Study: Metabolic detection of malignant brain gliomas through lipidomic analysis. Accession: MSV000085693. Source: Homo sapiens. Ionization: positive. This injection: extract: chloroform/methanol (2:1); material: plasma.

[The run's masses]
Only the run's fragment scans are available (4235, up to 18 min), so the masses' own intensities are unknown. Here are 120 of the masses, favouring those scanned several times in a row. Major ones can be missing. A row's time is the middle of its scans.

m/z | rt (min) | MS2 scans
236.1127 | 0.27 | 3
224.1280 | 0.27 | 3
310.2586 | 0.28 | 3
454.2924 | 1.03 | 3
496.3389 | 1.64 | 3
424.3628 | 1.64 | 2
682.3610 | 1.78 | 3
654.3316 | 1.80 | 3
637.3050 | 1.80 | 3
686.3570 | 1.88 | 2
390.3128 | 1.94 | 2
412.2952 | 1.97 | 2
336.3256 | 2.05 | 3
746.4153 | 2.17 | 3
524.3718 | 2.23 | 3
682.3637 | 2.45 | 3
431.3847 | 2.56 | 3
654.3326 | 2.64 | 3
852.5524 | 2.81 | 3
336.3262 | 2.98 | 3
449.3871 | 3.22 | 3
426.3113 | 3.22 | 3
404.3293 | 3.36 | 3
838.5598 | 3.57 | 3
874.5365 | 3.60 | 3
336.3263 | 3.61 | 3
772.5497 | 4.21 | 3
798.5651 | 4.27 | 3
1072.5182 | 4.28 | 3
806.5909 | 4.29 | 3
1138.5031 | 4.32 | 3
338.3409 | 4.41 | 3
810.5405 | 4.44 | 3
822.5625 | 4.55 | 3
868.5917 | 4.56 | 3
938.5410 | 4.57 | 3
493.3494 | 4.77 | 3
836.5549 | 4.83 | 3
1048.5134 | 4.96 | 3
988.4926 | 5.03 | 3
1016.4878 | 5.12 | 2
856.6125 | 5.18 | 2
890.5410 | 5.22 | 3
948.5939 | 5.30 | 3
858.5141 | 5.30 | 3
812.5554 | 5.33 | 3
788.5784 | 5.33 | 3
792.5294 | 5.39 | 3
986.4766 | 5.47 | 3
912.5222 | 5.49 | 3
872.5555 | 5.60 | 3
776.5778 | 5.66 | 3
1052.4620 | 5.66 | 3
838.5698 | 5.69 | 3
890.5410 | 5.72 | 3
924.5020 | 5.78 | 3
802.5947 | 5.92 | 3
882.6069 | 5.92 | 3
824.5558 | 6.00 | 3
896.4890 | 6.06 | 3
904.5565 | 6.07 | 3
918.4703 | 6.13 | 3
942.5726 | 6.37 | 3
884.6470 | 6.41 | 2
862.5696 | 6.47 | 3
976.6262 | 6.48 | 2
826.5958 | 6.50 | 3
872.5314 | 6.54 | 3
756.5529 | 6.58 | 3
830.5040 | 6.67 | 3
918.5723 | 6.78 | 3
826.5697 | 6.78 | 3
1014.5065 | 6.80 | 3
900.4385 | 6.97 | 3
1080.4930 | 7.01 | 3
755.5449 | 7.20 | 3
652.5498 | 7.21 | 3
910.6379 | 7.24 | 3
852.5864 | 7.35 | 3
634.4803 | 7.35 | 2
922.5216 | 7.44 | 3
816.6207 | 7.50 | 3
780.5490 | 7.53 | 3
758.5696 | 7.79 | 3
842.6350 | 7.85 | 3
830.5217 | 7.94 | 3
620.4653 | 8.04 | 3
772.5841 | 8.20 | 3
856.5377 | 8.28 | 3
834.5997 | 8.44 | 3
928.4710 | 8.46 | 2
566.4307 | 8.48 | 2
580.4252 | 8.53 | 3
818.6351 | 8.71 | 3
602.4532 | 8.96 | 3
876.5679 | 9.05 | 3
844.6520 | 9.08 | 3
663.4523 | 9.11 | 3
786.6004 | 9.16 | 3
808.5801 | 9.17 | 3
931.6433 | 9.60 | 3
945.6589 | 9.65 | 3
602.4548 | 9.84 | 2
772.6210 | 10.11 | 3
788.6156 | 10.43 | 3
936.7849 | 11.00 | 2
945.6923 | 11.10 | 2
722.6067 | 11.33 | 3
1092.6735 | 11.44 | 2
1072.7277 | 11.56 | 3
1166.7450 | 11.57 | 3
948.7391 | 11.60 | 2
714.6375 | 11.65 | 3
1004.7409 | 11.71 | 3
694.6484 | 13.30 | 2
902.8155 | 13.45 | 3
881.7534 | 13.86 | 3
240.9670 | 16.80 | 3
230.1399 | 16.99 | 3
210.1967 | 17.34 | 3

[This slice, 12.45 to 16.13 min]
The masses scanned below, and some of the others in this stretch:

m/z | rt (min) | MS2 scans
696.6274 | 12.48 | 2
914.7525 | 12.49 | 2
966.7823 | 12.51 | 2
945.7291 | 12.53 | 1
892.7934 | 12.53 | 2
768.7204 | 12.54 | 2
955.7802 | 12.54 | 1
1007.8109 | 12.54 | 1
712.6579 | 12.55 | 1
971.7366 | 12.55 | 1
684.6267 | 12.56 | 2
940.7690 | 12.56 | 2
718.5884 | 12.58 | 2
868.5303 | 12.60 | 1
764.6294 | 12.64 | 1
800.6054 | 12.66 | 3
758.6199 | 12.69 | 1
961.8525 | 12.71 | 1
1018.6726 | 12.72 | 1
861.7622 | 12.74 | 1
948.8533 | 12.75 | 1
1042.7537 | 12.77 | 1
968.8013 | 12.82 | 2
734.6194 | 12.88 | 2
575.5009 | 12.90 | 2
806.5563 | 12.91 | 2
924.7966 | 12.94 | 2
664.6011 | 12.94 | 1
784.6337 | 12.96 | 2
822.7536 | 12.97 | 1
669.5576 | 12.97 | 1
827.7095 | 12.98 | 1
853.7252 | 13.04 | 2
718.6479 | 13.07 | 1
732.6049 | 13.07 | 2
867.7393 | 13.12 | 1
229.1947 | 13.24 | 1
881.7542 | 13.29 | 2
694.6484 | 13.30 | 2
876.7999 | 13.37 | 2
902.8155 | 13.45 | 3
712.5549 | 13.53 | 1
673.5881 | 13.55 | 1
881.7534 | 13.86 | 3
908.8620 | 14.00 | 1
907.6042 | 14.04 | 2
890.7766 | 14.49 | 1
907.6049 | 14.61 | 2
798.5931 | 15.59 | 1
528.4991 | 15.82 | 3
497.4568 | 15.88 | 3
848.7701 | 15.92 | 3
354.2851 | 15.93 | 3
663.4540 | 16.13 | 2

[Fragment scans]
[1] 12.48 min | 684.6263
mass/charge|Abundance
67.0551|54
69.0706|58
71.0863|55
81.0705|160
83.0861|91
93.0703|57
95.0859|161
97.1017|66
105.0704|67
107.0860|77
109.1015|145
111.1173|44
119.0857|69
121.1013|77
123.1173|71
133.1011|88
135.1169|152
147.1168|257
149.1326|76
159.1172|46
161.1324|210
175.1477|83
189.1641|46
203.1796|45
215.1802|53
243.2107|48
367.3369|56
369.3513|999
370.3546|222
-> Likely formula C45H78O3 ([M+NH4]+, ion C45H82NO3+). Class: Steroids and steroid derivatives.
Peak assignments:
67.0551 = C5H7+
69.0706 = C5H9+
71.0863 = C5H11+
81.0705 = C6H9+
83.0861 = C6H11+
93.0703 = C7H9+
95.0859 = C7H11+
97.1017 = C7H13+
105.0704 = C8H9+
107.0860 = C8H11+
109.1015 = C8H13+
111.1173 = C8H15+
119.0857 = C9H11+
121.1013 = C9H13+
123.1173 = C9H15+
133.1011 = C10H13+
135.1169 = C10H15+
147.1168 = C11H15+
149.1326 = C11H17+
159.1172 = C12H15+
161.1324 = C12H17+
175.1477 = C13H19+
189.1641 = C14H21+
203.1796 = C15H23+
215.1802 = C16H23+
243.2107 = C18H27+
367.3369 = C27H43+
369.3513 = C27H45+

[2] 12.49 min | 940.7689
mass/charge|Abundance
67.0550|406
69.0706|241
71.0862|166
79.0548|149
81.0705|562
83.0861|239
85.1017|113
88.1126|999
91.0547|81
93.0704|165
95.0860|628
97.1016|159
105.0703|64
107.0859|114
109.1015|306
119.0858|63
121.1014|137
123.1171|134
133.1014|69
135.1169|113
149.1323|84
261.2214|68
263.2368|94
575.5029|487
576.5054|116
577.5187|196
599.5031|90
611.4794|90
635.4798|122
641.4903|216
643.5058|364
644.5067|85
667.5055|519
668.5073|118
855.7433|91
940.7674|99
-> Low-mass fragments fit 149.1323 C11H17+, 135.1169 C10H15+, 133.1014 C10H13+, 123.1171 C9H15+, 121.1014 C9H13+, 119.0858 C9H11+, 109.1015 C8H13+, 107.0859 C8H11+, 105.0703 C8H9+, 97.1016 C7H13+, 95.0860 C7H11+, 93.0704 C7H9+, 91.0547 C7H7+, 88.1126 C5H14N+, 85.1017 C6H13+, 83.0861 C6H11+, 81.0705 C6H9+, 79.0548 C6H7+, 71.0862 C5H11+, 69.0706 C5H9+, 67.0550 C5H7+. Formula: undetermined. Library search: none.

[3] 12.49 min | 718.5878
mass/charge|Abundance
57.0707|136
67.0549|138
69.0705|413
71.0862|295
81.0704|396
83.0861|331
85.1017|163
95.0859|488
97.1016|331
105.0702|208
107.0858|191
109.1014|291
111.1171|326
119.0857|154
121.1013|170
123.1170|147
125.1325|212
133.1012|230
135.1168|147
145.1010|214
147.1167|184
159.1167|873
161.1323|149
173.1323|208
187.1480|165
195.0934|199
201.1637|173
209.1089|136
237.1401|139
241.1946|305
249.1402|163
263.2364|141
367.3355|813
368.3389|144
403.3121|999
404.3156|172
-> Low-mass fragments fit 159.1167 C12H15+, 147.1167 C11H15+, 145.1010 C11H13+, 135.1168 C10H15+, 133.1012 C10H13+, 125.1325 C9H17+, 123.1170 C9H15+, 121.1013 C9H13+, 119.0857 C9H11+, 111.1171 C8H15+, 109.1014 C8H13+, 107.0858 C8H11+, 105.0702 C8H9+, 97.1016 C7H13+, 95.0859 C7H11+, 85.1017 C6H13+, 83.0861 C6H11+, 81.0704 C6H9+, 71.0862 C5H11+, 69.0705 C5H9+, 67.0549 C5H7+, 57.0707 C4H9+. Formula candidates: C44H81NO4P+, score 0.16. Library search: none.

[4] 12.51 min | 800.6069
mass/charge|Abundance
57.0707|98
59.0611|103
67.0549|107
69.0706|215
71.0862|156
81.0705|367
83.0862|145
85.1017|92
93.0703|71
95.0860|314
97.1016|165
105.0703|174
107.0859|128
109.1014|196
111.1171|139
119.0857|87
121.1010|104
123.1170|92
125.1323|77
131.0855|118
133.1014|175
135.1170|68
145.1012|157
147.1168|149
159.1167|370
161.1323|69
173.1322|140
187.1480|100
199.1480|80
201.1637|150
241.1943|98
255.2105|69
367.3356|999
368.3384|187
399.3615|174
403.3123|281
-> Low-mass fragments fit 159.1167 C12H15+, 147.1168 C11H15+, 145.1012 C11H13+, 135.1170 C10H15+, 133.1014 C10H13+, 131.0855 C10H11+, 125.1323 C9H17+, 123.1170 C9H15+, 121.1010 C9H13+, 119.0857 C9H11+, 111.1171 C8H15+, 109.1014 C8H13+, 107.0859 C8H11+, 105.0703 C8H9+, 97.1016 C7H13+, 95.0860 C7H11+, 93.0703 C7H9+, 85.1017 C6H13+, 83.0862 C6H11+, 81.0705 C6H9+, 71.0862 C5H11+, 69.0706 C5H9+, 67.0549 C5H7+, 59.0611 C2H7N2+, 57.0707 C4H9+. Formula: undetermined. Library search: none.

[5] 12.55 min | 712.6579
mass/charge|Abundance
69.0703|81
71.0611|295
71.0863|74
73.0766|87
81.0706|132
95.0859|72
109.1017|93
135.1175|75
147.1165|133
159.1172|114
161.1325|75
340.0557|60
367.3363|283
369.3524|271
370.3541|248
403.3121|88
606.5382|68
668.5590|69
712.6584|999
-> Ion formula C47H86NO3+; adduct and structure open. Class: Steroids and steroid derivatives. A better scan would help confirm this.
Peak assignments:
69.0703 = C5H9+
71.0863 = C5H11+
81.0706 = C6H9+
95.0859 = C7H11+
109.1017 = C8H13+
135.1175 = C10H15+
147.1165 = C11H15+
159.1172 = C12H15+
161.1325 = C12H17+
367.3363 = C27H43+
369.3524 = C27H45+
403.3121 = C25H41NO3+•
712.6584 = C47H86NO3+ (precursor)

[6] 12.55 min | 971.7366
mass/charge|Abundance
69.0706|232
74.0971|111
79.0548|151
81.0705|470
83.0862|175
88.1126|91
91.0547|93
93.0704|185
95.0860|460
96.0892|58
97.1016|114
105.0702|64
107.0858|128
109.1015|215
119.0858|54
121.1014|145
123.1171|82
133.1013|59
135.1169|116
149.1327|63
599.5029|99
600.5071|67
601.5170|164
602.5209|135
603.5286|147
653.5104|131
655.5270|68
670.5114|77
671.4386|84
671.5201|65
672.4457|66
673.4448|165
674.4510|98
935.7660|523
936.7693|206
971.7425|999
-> Losses from the precursor: HCl to 935.7660. Low-mass fragments fit 149.1327 C11H17+, 135.1169 C10H15+, 133.1013 C10H13+, 123.1171 C9H15+, 121.1014 C9H13+, 119.0858 C9H11+, 109.1015 C8H13+, 107.0858 C8H11+, 105.0702 C8H9+, 97.1016 C7H13+, 95.0860 C7H11+, 93.0704 C7H9+, 91.0547 C7H7+, 88.1126 C5H14N+, 83.0862 C6H11+, 81.0705 C6H9+, 79.0548 C6H7+, 74.0971 C4H12N+, 69.0706 C5H9+. Commonly read as 91.0547 (benzyl or tropylium), though other structures fit. Formula: undetermined. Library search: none.

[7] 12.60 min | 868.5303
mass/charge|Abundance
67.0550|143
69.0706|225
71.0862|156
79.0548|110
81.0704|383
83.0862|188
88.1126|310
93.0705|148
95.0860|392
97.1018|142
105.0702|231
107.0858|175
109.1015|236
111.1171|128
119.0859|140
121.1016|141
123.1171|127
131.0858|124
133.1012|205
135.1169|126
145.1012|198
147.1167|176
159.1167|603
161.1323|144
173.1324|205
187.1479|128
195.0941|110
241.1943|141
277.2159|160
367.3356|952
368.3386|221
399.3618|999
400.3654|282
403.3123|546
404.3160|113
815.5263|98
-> Low-mass fragments fit 159.1167 C12H15+, 147.1167 C11H15+, 145.1012 C11H13+, 135.1169 C10H15+, 133.1012 C10H13+, 131.0858 C10H11+, 123.1171 C9H15+, 121.1016 C9H13+, 119.0859 C9H11+, 111.1171 C8H15+, 109.1015 C8H13+, 107.0858 C8H11+, 105.0702 C8H9+, 97.1018 C7H13+, 95.0860 C7H11+, 93.0705 C7H9+, 88.1126 C5H14N+, 83.0862 C6H11+, 81.0704 C6H9+, 79.0548 C6H7+, 71.0862 C5H11+, 69.0706 C5H9+, 67.0550 C5H7+. Formula: undetermined. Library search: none.

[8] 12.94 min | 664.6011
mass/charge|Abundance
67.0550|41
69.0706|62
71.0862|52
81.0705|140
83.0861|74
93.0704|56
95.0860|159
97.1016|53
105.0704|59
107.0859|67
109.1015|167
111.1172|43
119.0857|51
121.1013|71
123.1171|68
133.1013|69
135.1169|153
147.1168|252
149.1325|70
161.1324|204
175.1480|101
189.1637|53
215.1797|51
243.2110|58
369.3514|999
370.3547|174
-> Lipid: CE 18:3 (C45H74O2, [M+NH4]+).
Peak assignments:
67.0550 = C5H7+
69.0706 = C5H9+
71.0862 = C5H11+
81.0705 = C6H9+
83.0861 = C6H11+
93.0704 = C7H9+
95.0860 = C7H11+
97.1016 = C7H13+
105.0704 = C8H9+
107.0859 = C8H11+
109.1015 = C8H13+
111.1172 = C8H15+
119.0857 = C9H11+
121.1013 = C9H13+
123.1171 = C9H15+
133.1013 = C10H13+
135.1169 = C10H15+
147.1168 = C11H15+
149.1325 = C11H17+
161.1324 = C12H17+
175.1480 = C13H19+
189.1637 = C14H21+
215.1797 = C16H23+
243.2110 = C18H27+
369.3514 = C27H45+

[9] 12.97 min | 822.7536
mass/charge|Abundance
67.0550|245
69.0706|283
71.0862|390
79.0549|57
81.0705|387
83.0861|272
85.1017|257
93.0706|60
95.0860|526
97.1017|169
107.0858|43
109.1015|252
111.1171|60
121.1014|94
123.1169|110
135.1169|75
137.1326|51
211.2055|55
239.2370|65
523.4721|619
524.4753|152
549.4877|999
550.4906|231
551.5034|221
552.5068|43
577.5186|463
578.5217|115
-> triacylglycerol; TG 48:1; C51H96O6; [M+NH4]+.
Peak assignments:
67.0550 = C5H7+
69.0706 = C5H9+
71.0862 = C5H11+
79.0549 = C6H7+
81.0705 = C6H9+
83.0861 = C6H11+
85.1017 = C6H13+
93.0706 = C7H9+
95.0860 = C7H11+
97.1017 = C7H13+
107.0858 = C8H11+
109.1015 = C8H13+
111.1171 = C8H15+
121.1014 = C9H13+
123.1169 = C9H15+
135.1169 = C10H15+
137.1326 = C10H17+
211.2055 = C14H27O+
239.2370 = C16H31O+
523.4721 = C33H63O4+
549.4877 = C35H65O4+
551.5034 = C35H67O4+
577.5186 = C37H69O4+

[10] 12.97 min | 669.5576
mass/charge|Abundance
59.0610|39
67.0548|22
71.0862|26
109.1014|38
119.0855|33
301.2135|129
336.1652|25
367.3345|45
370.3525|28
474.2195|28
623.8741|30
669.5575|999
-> Comes out with scan 8, and the two masses fit one molecule, C45H74O2, as [M+NH4]+ there and [M+Na]+ here. A weak lead: CE 18:3, C45H74O2, [M+Na]+.
Peak assignments:
67.0548 = C5H7+
71.0862 = C5H11+
109.1014 = C8H13+
119.0855 = C9H11+
301.2135 = C18H30NaO2+
669.5575 = C45H74NaO2+ (precursor)

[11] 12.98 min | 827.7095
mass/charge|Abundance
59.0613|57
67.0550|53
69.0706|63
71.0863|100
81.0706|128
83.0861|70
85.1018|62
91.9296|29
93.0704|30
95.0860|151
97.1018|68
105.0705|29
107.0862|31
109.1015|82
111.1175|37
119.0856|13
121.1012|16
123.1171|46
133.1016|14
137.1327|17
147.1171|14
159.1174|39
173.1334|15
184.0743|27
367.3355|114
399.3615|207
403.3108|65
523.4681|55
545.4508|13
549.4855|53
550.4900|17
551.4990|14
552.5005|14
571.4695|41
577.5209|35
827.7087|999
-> Elutes with scan 9, and together they fit one molecule, C51H96O6, as [M+NH4]+ there and [M+Na]+ here. The ion is then C51H96NaO6+.
Peak assignments:
67.0550 = C5H7+
69.0706 = C5H9+
71.0863 = C5H11+
81.0706 = C6H9+
83.0861 = C6H11+
85.1018 = C6H13+
93.0704 = C7H9+
95.0860 = C7H11+
97.1018 = C7H13+
105.0705 = C8H9+
107.0862 = C8H11+
109.1015 = C8H13+
111.1175 = C8H15+
119.0856 = C9H11+
121.1012 = C9H13+
123.1171 = C9H15+
133.1016 = C10H13+
137.1327 = C10H17+
147.1171 = C11H15+
159.1174 = C12H15+
173.1334 = C13H17+
523.4681 = C31H64NaO4+
549.4855 = C33H66NaO4+
551.4990 = C33H68NaO4+
571.4695 = C35H64NaO4+
827.7087 = C51H96NaO6+ (precursor)

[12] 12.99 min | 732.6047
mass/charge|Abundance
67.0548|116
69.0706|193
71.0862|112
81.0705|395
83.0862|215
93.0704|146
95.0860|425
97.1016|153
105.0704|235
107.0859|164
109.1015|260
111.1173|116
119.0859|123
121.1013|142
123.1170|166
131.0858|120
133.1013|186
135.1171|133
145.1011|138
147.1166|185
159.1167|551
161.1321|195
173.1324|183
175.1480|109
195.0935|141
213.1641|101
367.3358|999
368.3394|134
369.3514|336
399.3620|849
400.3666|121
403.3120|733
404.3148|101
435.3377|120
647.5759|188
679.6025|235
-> Low-mass fragments fit 159.1167 C12H15+, 147.1166 C11H15+, 145.1011 C11H13+, 135.1171 C10H15+, 133.1013 C10H13+, 131.0858 C10H11+, 123.1170 C9H15+, 121.1013 C9H13+, 119.0859 C9H11+, 111.1173 C8H15+, 109.1015 C8H13+, 107.0859 C8H11+, 105.0704 C8H9+, 97.1016 C7H13+, 95.0860 C7H11+, 93.0704 C7H9+, 83.0862 C6H11+, 81.0705 C6H9+, 71.0862 C5H11+, 69.0706 C5H9+, 67.0548 C5H7+. Formula candidates: C45H83NO4P+, score 0.15. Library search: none.

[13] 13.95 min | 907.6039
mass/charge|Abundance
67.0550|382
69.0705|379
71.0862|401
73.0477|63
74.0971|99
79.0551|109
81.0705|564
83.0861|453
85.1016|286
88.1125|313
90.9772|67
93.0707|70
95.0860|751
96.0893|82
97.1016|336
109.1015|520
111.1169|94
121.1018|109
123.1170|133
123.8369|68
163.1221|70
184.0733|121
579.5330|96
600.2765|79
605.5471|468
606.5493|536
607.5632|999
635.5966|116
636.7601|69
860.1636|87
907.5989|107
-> Low-mass fragments fit 123.1170 C9H15+, 121.1018 C9H13+, 111.1169 C8H15+, 109.1015 C8H13+, 97.1016 C7H13+, 95.0860 C7H11+, 93.0707 C7H9+, 88.1125 C5H14N+, 85.1016 C6H13+, 83.0861 C6H11+, 81.0705 C6H9+, 79.0551 C6H7+, 74.0971 C4H12N+, 71.0862 C5H11+, 69.0705 C5H9+, 67.0550 C5H7+. Formula: undetermined. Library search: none.

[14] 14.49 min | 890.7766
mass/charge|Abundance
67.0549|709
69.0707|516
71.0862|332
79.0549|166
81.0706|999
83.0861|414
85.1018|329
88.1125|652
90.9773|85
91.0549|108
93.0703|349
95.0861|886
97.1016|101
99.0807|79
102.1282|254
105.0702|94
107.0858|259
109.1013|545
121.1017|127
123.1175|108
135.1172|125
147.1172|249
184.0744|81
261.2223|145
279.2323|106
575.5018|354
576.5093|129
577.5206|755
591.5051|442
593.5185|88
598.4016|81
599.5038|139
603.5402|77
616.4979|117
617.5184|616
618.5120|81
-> Tentative composition C55H104NO7+. A better scan would help confirm this.
Peak assignments:
67.0549 = C5H7+
69.0707 = C5H9+
71.0862 = C5H11+
79.0549 = C6H7+
81.0706 = C6H9+
83.0861 = C6H11+
85.1018 = C6H13+
91.0549 = C7H7+
93.0703 = C7H9+
95.0861 = C7H11+
97.1016 = C7H13+
99.0807 = C6H11O+
105.0702 = C8H9+
107.0858 = C8H11+
109.1013 = C8H13+
121.1017 = C9H13+
123.1175 = C9H15+
135.1172 = C10H15+
147.1172 = C11H15+
261.2223 = C18H29O+
279.2323 = C18H31O2+
575.5018 = C37H67O4+
576.5093 = C37H68O4+•
577.5206 = C37H69O4+
593.5185 = C37H69O5+
603.5402 = C39H71O4+
617.5184 = C39H69O5+
618.5120 = C38H68NO5+

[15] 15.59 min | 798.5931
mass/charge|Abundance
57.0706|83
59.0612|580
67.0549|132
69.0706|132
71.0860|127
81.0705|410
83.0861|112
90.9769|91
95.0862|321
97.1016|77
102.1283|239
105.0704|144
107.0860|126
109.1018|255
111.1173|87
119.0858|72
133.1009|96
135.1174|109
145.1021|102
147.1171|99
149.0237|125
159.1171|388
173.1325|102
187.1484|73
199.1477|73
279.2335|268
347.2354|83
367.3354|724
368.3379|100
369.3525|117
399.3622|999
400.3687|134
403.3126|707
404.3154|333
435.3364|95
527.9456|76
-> Low-mass fragments fit 173.1325 C13H17+, 159.1171 C12H15+, 147.1171 C11H15+, 145.1021 C11H13+, 135.1174 C10H15+, 119.0858 C9H11+, 111.1173 C8H15+, 109.1018 C8H13+, 107.0860 C8H11+, 105.0704 C8H9+, 102.1283 C6H16N+, 97.1016 C7H13+, 95.0862 C7H11+, 83.0861 C6H11+, 81.0705 C6H9+, 71.0860 C5H11+, 69.0706 C5H9+, 67.0549 C5H7+, 59.0612 C2H7N2+, 57.0706 C4H9+. Formula: undetermined. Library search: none.

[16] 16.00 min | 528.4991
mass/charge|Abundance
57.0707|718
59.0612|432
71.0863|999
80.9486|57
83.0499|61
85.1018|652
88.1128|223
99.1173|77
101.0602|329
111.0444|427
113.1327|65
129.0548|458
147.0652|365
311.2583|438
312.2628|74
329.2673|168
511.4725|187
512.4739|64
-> Ion formula C32H66NO4+; adduct and structure open. Class: Fatty Acyls.
Peak assignments:
57.0707 = C4H9+
71.0863 = C5H11+
83.0499 = C5H7O+
85.1018 = C6H13+
99.1173 = C7H15+
101.0602 = C5H9O2+
111.0444 = C6H7O2+
113.1327 = C8H17+
129.0548 = C6H9O3+
147.0652 = C6H11O4+
511.4725 = C32H63O4+ loss of NH3

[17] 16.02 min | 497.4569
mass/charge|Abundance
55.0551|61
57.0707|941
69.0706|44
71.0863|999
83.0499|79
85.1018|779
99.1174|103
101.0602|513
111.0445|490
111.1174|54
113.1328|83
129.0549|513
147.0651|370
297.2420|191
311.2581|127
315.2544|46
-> Ion formula C31H61O4+; adduct and structure open. Class: Fatty Acyls.
Peak assignments:
55.0551 = C4H7+
57.0707 = C4H9+
69.0706 = C5H9+
71.0863 = C5H11+
83.0499 = C5H7O+
85.1018 = C6H13+
99.1174 = C7H15+
101.0602 = C5H9O2+
111.0445 = C6H7O2+
111.1174 = C8H15+
113.1328 = C8H17+
129.0549 = C6H9O3+
147.0651 = C6H11O4+
297.2420 = C18H33O3+
311.2581 = C19H35O3+ loss of C12H26O
315.2544 = C18H35O4+ loss of C13H26

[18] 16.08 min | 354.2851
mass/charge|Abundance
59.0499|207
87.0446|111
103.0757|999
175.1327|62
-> Likely formula C17H36O6 ([M+NH4]+, ion C17H40NO6+). Class: Organooxygen compounds.
Peak assignments:
59.0499 = C3H7O+
87.0446 = C4H7O2+
103.0757 = C5H11O2+
175.1327 = C9H19O3+
Ranked candidates for C17H36O6 [M+NH4]+:
0.42 CCCCOCCOCCOCOCCOCCOCCCC
0.58 not listed

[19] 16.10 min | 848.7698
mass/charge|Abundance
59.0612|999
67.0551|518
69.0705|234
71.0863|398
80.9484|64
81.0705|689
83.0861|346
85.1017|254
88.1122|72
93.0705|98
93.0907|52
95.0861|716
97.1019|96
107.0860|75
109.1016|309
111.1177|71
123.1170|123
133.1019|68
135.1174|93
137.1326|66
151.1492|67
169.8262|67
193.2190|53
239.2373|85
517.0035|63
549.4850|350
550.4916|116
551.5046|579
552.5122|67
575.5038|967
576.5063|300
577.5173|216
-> Lipid: TG 50:2 (C53H98O6, [M+NH4]+).
Peak assignments:
67.0551 = C5H7+
69.0705 = C5H9+
71.0863 = C5H11+
81.0705 = C6H9+
83.0861 = C6H11+
85.1017 = C6H13+
88.1122 = C5H14N+
93.0705 = C7H9+
95.0861 = C7H11+
97.1019 = C7H13+
107.0860 = C8H11+
109.1016 = C8H13+
111.1177 = C8H15+
123.1170 = C9H15+
133.1019 = C10H13+
135.1174 = C10H15+
137.1326 = C10H17+
151.1492 = C11H19+
239.2373 = C16H31O+
551.5046 = C35H67O4+
575.5038 = C37H67O4+
577.5173 = C37H69O4+

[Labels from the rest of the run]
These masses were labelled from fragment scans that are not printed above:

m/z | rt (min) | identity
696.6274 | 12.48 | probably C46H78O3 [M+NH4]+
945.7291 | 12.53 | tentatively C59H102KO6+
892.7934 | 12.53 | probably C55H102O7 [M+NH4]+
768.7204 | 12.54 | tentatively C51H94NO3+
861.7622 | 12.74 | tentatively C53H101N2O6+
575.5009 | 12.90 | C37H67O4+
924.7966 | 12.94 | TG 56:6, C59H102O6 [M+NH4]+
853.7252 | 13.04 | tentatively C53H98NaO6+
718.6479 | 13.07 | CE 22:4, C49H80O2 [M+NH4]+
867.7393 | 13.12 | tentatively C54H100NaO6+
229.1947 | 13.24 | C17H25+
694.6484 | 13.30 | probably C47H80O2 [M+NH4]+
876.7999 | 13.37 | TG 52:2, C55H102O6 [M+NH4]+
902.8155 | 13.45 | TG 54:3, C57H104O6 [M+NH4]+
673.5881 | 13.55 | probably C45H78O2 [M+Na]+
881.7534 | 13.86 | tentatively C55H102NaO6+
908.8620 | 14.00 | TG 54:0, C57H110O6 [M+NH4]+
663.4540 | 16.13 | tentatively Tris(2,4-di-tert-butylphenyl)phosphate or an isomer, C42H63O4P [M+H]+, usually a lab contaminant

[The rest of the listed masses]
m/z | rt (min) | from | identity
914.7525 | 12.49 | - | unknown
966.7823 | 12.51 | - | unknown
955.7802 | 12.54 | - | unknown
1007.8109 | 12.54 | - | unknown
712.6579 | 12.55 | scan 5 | probably C47H86NO3+
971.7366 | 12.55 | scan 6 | unknown
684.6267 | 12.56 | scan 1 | probably C45H78O3 [M+NH4]+
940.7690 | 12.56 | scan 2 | unknown
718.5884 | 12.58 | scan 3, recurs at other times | unknown (perhaps background, or a peak's tail)
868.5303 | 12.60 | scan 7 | unknown
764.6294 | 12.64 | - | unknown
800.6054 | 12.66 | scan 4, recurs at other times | unknown (perhaps background, or a peak's tail)
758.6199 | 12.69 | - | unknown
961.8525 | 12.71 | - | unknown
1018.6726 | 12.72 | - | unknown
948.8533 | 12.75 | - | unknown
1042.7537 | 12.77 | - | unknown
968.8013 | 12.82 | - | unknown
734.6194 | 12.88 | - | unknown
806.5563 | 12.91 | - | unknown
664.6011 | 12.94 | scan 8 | CE 18:3, C45H74O2 [M+NH4]+
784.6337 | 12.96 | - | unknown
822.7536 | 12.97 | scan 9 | TG 48:1, C51H96O6 [M+NH4]+
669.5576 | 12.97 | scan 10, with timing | probably [M+Na]+ of the molecule that gives 664.6011 (CE 18:3)
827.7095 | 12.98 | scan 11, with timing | probably [M+Na]+ of the molecule that gives 822.7536 (TG 48:1)
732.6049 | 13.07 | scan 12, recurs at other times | unknown (perhaps background, or a peak's tail)
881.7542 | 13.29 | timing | probably [M+Na]+ of the molecule that gives 876.7999 (TG 52:2)
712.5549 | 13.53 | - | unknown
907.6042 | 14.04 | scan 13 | unknown
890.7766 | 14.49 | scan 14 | tentatively C55H104NO7+
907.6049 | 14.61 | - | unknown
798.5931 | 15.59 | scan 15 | unknown
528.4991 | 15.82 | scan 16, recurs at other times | C32H66NO4+ (perhaps background, or a peak's tail)
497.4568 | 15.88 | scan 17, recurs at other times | C31H61O4+ (perhaps background, or a peak's tail)
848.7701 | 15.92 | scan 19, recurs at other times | TG 50:2, C53H98O6 [M+NH4]+ (perhaps background, or a peak's tail)
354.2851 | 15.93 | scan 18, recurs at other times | probably C17H36O6 [M+NH4]+ (perhaps background, or a peak's tail)

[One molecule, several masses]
- At 12.94 min, 2 masses probably come from one molecule, CE 18:3 (C45H74O2): 664.6011 [M+NH4]+ and 669.5576 [M+Na]+.
- At 12.97 min, 2 masses probably come from one molecule, TG 48:1 (C51H96O6): 822.7536 [M+NH4]+ and 827.7095 [M+Na]+.
- At 13.37 min, 2 masses probably come from one molecule, TG 52:2 (C55H102O6): 876.7999 [M+NH4]+ and 881.7542 [M+Na]+.